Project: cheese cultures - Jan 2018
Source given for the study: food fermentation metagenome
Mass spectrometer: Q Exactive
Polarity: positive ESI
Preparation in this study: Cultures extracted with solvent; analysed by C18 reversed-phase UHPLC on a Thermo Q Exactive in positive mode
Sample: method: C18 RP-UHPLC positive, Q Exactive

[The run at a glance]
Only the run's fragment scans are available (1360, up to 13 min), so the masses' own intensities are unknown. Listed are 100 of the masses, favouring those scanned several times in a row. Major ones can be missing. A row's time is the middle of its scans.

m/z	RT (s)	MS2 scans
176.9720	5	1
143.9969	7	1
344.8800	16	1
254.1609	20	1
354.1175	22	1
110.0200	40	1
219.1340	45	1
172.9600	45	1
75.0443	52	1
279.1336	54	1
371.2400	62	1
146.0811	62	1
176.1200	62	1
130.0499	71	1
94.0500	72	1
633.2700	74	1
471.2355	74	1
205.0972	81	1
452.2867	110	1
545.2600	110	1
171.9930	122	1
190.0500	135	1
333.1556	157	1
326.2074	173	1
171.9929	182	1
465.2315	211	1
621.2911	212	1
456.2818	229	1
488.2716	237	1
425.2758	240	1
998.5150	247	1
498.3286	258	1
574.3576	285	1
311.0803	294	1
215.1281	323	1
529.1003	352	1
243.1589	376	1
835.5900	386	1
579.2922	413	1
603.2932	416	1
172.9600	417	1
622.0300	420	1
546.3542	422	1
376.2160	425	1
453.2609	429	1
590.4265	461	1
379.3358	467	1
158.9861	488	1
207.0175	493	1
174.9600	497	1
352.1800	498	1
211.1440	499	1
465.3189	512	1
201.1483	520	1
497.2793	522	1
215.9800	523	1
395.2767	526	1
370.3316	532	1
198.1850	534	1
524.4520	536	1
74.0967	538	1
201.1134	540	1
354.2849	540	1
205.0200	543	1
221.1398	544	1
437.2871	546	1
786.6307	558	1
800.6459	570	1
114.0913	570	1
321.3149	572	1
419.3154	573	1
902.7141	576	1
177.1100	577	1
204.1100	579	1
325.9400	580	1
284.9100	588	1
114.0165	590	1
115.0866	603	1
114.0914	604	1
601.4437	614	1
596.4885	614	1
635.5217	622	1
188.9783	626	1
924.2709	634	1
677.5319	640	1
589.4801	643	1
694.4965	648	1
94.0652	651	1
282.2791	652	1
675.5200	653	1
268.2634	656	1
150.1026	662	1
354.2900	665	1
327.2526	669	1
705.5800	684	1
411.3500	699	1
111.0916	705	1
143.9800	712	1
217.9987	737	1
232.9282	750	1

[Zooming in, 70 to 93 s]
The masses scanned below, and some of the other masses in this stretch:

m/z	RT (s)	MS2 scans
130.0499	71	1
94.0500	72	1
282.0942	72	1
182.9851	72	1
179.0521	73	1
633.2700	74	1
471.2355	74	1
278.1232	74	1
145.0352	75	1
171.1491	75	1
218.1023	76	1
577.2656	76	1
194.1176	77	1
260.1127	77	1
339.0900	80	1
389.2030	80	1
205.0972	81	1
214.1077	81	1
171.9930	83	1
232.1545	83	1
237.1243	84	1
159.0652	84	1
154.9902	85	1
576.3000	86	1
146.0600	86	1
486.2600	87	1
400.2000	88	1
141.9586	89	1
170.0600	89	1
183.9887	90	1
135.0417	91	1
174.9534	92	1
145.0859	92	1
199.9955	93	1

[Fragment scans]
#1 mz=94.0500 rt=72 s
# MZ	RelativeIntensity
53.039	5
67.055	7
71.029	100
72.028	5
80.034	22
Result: Best ion formula, uncertain: C2H8NO3+. This ion alone may not settle the call. Some main peaks are unassigned, so the spectrum may be mixed.

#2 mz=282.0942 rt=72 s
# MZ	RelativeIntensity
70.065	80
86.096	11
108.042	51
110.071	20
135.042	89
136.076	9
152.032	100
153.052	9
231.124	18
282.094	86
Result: Best ion formula, uncertain: C11H17NNaO6+. Confidence 0.66.
Peak assignments:
70.065 C4H8N+
86.096 C5H12N+ loss of C6H5NaO6
108.042 C4H7NNaO+ loss of C7H10O5
135.042 C6H8NaO2+ loss of C5H9NO4
136.076 C8H10NO+ loss of C3H7NaO5
152.032 C5H7NNaO3+ loss of C6H10O3
153.052 C6H10NaO3+ loss of C5H7NO3
282.094 precursor

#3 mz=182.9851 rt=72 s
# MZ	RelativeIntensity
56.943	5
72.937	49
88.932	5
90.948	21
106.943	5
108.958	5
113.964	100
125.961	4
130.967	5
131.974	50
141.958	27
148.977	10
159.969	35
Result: Likely inorganic or metal-containing ion. Confidence 0.80.

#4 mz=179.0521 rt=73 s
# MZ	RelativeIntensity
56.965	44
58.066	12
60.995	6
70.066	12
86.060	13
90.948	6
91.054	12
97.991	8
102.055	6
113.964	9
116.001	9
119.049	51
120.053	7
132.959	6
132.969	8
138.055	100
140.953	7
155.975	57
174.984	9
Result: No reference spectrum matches. No confident formula. Fragments with one fitting formula: 102.055 C4H8NO2+, 91.054 C7H7+, 86.060 C4H8NO+.

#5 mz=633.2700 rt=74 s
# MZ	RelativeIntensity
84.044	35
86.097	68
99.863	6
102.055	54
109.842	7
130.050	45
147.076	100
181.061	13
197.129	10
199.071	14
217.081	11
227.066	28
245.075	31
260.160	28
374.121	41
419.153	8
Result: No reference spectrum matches. No confident formula. Fragments with one fitting formula: 147.076 C5H11N2O3+, 130.050 C5H8NO3+, 102.055 C4H8NO2+, 86.097 C5H12N+, 84.044 C4H6NO+.

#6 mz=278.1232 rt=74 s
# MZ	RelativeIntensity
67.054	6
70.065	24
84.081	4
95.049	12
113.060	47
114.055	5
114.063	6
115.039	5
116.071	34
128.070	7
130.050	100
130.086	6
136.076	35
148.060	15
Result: Likely formula C11H19NO7 ([M+H]+, ion C11H20NO7+). Confidence 0.75. Class: Carboxylic acids and derivatives.
Peak assignments:
67.054 C5H7+
70.065 C4H8N+
84.081 C5H10N+ loss of C6H10O7
95.049 C6H7O+ loss of C5H13NO6
113.060 C6H9O2+ loss of C5H11NO5
114.055 C5H8NO2+ loss of C6H12O5
115.039 C5H7O3+ loss of C6H13NO4
116.071 C5H10NO2+ loss of C6H10O5
128.070 C6H10NO2+ loss of C5H10O5
130.050 C5H8NO3+ loss of C6H12O4
130.086 C6H12NO2+ loss of C5H8O5
136.076 C8H10NO+
148.060 C5H10NO4+ loss of C6H10O3

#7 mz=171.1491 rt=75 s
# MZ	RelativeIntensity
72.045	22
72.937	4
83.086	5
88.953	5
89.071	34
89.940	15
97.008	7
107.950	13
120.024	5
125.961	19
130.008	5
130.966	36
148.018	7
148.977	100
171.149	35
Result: Best ion formula, uncertain: C9H19N2O+. Some main peaks are unassigned, so the spectrum may be mixed.

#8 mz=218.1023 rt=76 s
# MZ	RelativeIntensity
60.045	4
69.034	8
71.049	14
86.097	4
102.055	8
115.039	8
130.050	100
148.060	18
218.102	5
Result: Tentatively 2-(butanoylamino)pentanedioic acid, CCCC(=O)NC(CCC(=O)O)C(=O)O or a related isomer (C9H15NO5, [M+H]+). Confidence 0.61. Class: Carboxylic acids and derivatives.
Chance of each structure for C9H15NO5 [M+H]+:
2-(butanoylamino)pentanedioic acid, CCCC(=O)NC(CCC(=O)O)C(=O)O (49%)
other (51%)
Peak assignments:
60.045 C2H6NO+ loss of C7H10O4
69.034 C4H5O+ loss of C5H11NO4
71.049 C4H7O+ loss of C5H9NO4
86.097 C5H12N+ loss of C4H4O5
102.055 C4H8NO2+ loss of C5H8O3
115.039 C5H7O3+ loss of C4H9NO2
130.050 C5H8NO3+ loss of C4H8O2
148.060 C5H10NO4+ loss of C4H6O
218.102 precursor

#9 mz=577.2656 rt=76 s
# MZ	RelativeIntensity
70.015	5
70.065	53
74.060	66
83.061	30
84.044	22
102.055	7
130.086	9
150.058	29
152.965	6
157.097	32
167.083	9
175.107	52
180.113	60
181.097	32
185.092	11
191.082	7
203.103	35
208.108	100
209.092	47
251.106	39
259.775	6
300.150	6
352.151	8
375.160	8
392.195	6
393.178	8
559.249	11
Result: Likely formula C23H40N6O9S ([M+H]+, ion C23H41N6O9S+). Confidence 0.86.
Chance of each structure for C23H40N6O9S [M+H]+:
CSCCC(NC(=O)C(NC(=O)C(NC(=O)C1CCCN1C(=O)C(N)CCC(N)=O)C(C)O)C(C)O)C(=O)O (in silico) (15%)
other (85%)
Peak assignments:
70.065 C4H8N+
74.060 C3H8NO+
83.061 C4H7N2+
84.044 C4H6NO+
102.055 C4H8NO2+
130.086 C6H12NO2+
150.058 C5H12NO2S+
157.097 C7H13N2O2+
175.107 C7H15N2O3+
180.113 C9H14N3O+
181.097 C9H13N2O2+
185.092 C8H13N2O3+
191.082 C10H11N2O2+
203.103 C8H15N2O4+
208.108 C10H14N3O2+
209.092 C10H13N2O3+
352.151 C16H22N3O6+
375.160 C16H27N2O6S+
392.195 C15H30N5O5S+ loss of C8H11NO4

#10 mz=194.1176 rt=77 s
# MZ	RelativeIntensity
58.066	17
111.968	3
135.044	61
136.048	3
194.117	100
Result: Likely formula C11H16NO2 ([M]+, ion C11H16NO2+). Confidence 0.88.
Chance of each structure for C11H16NO2 [M]+:
(4-carboxyphenyl)methyl-trimethylazanium, C[N+](C)(C)Cc1ccc(C(=O)O)cc1 (57%)
(3-carboxyphenyl)methyl-trimethylazanium, C[N+](C)(C)Cc1cccc(C(=O)O)c1 (6%)
other (37%)
Peak assignments:
58.066 C3H8N+ loss of C8H8O2
135.044 C8H7O2+ loss of C3H9N
194.117 precursor

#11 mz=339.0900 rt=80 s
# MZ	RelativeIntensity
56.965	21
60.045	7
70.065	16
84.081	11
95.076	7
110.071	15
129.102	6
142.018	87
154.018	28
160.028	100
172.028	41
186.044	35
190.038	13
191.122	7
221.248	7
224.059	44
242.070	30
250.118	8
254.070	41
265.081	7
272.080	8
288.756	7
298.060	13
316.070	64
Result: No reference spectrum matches. No confident formula. Fragments with one fitting formula: 129.102 C6H13N2O+, 110.071 C5H8N3+, 84.081 C5H10N+, 70.065 C4H8N+, 60.045 C2H6NO+.

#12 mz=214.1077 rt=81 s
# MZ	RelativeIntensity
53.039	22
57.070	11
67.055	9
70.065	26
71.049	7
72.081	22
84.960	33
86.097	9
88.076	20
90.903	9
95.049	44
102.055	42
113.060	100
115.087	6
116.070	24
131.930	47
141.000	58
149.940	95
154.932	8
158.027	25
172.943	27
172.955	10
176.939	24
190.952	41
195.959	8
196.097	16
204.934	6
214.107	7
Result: Likely formula C10H15NO4 ([M+H]+, ion C10H16NO4+). Some main peaks are unassigned, so the spectrum may be mixed.

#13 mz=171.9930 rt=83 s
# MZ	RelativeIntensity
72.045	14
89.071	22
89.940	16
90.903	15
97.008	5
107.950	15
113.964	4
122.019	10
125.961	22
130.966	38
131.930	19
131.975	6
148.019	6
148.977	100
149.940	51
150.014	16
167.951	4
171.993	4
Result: Likely inorganic or metal-containing ion. Confidence 0.80.

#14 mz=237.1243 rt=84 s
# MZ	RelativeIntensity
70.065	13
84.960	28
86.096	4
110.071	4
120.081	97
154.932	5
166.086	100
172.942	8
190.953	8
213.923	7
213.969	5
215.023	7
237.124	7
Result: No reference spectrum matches. No confident formula. Fragments with one fitting formula: 120.081 C8H10N+, 70.065 C4H8N+.

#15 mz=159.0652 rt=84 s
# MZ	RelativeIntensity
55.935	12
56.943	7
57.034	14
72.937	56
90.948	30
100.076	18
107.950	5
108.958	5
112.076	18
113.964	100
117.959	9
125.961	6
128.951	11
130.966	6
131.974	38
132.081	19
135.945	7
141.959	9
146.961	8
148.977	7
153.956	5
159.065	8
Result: Best ion formula, uncertain: C7H11O4+. The call may need more than this one scan. Some main peaks are unassigned, so the spectrum may be mixed.

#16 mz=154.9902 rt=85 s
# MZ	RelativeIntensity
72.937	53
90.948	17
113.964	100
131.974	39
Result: Likely inorganic or metal-containing ion. Confidence 0.80.

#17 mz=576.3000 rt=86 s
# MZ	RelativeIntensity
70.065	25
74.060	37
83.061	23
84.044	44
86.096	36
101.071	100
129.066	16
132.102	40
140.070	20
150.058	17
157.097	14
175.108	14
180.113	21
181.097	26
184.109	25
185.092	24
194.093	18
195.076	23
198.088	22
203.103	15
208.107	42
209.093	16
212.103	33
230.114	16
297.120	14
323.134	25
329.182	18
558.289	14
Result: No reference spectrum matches. No confident formula. Mass differences fit H2O to 558.289. Fragments with one fitting formula: 157.097 C7H13N2O2+, 140.070 C7H10NO2+, 132.102 C6H14NO2+, 129.066 C5H9N2O2+, 101.071 C4H9N2O+, 86.096 C5H12N+, 84.044 C4H6NO+, 83.061 C4H7N2+, 74.060 C3H8NO+, 70.065 C4H8N+.

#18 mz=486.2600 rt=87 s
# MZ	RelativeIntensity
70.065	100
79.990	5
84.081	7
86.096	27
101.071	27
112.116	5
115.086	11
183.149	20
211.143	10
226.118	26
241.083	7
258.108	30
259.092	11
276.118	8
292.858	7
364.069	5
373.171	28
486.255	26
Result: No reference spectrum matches. Formula candidates: C26H36N3O6+ 0.45. Fragments with one fitting formula: 115.086 C5H11N2O+, 101.071 C4H9N2O+, 86.096 C5H12N+, 84.081 C5H10N+, 70.065 C4H8N+.

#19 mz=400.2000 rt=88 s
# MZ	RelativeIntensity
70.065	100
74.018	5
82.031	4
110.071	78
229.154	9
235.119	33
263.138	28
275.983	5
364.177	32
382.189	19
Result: Tentatively NC(Cc1cnc[nH]1)C(=O)N1CCCC1C(=O)NC(Cc1ccccc1)C(=O)O or a related isomer (C20H25N5O4, [M+H]+). Confidence 0.58. Class: Polypeptides.
Peak assignments:
70.065 C4H8N+
110.071 C5H8N3+
229.154 C11H21N2O3+ loss of C9H5N3O
235.119 C11H15N4O2+ loss of C9H11NO2
263.138 C14H19N2O3+ loss of C6H7N3O
364.177 C20H22N5O2+ loss of 2 H2O

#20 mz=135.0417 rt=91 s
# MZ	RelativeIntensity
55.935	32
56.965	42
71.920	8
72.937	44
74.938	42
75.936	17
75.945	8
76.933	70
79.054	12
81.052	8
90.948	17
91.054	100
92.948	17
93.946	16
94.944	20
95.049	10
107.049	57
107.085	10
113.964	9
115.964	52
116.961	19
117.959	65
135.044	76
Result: Likely formula C8H6O2 ([M+H]+, ion C8H7O2+). Some main peaks are unassigned, so the spectrum may be mixed.

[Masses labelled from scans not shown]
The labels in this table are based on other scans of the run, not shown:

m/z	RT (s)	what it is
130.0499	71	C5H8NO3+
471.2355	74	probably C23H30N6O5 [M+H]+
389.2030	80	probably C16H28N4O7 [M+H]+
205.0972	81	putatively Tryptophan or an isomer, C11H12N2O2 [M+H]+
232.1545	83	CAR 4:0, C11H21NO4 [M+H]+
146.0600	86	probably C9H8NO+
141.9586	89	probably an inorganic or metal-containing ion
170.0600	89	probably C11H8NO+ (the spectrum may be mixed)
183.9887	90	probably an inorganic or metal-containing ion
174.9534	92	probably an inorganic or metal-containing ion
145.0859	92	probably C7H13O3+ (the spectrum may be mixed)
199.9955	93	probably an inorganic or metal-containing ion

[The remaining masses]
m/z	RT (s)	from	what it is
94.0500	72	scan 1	tentatively C2H8NO3+ (the spectrum may be mixed)
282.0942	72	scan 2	tentatively C11H17NNaO6+
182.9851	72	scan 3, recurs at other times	probably an inorganic or metal-containing ion (perhaps background, or a peak's tail)
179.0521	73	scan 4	unknown
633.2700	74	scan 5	unknown
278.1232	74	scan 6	probably C11H19NO7 [M+H]+
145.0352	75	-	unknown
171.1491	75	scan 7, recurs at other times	tentatively C9H19N2O+ (the spectrum may be mixed) (perhaps background, or a peak's tail)
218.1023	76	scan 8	tentatively 2-(butanoylamino)pentanedioic acid or an isomer, C9H15NO5 [M+H]+
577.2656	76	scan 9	probably C23H40N6O9S [M+H]+
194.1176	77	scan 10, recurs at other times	probably C11H16NO2 [M]+ (perhaps background, or a peak's tail)
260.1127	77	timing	probably [M+H-H2O]+ of the molecule that gives 278.1232 (C11H19NO7)
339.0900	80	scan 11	unknown
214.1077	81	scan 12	probably C10H15NO4 [M+H]+ (the spectrum may be mixed)
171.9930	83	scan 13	probably an inorganic or metal-containing ion
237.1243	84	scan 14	unknown
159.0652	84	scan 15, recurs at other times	tentatively C7H11O4+ (the spectrum may be mixed) (perhaps background, or a peak's tail)
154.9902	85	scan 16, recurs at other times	probably an inorganic or metal-containing ion (perhaps background, or a peak's tail)
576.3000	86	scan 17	unknown
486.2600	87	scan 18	unknown
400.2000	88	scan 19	tentatively NC(Cc1cnc[nH]1)C(=O)N1CCCC1C(=O)NC(Cc1ccccc1)C(=O)O or an isomer, C20H25N5O4 [M+H]+
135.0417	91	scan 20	probably C8H6O2 [M+H]+ (the spectrum may be mixed)

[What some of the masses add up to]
- At 74 s, 2 masses probably come from one molecule, C11H19NO7: 278.1232 [M+H]+ and 260.1127 [M+H-H2O]+.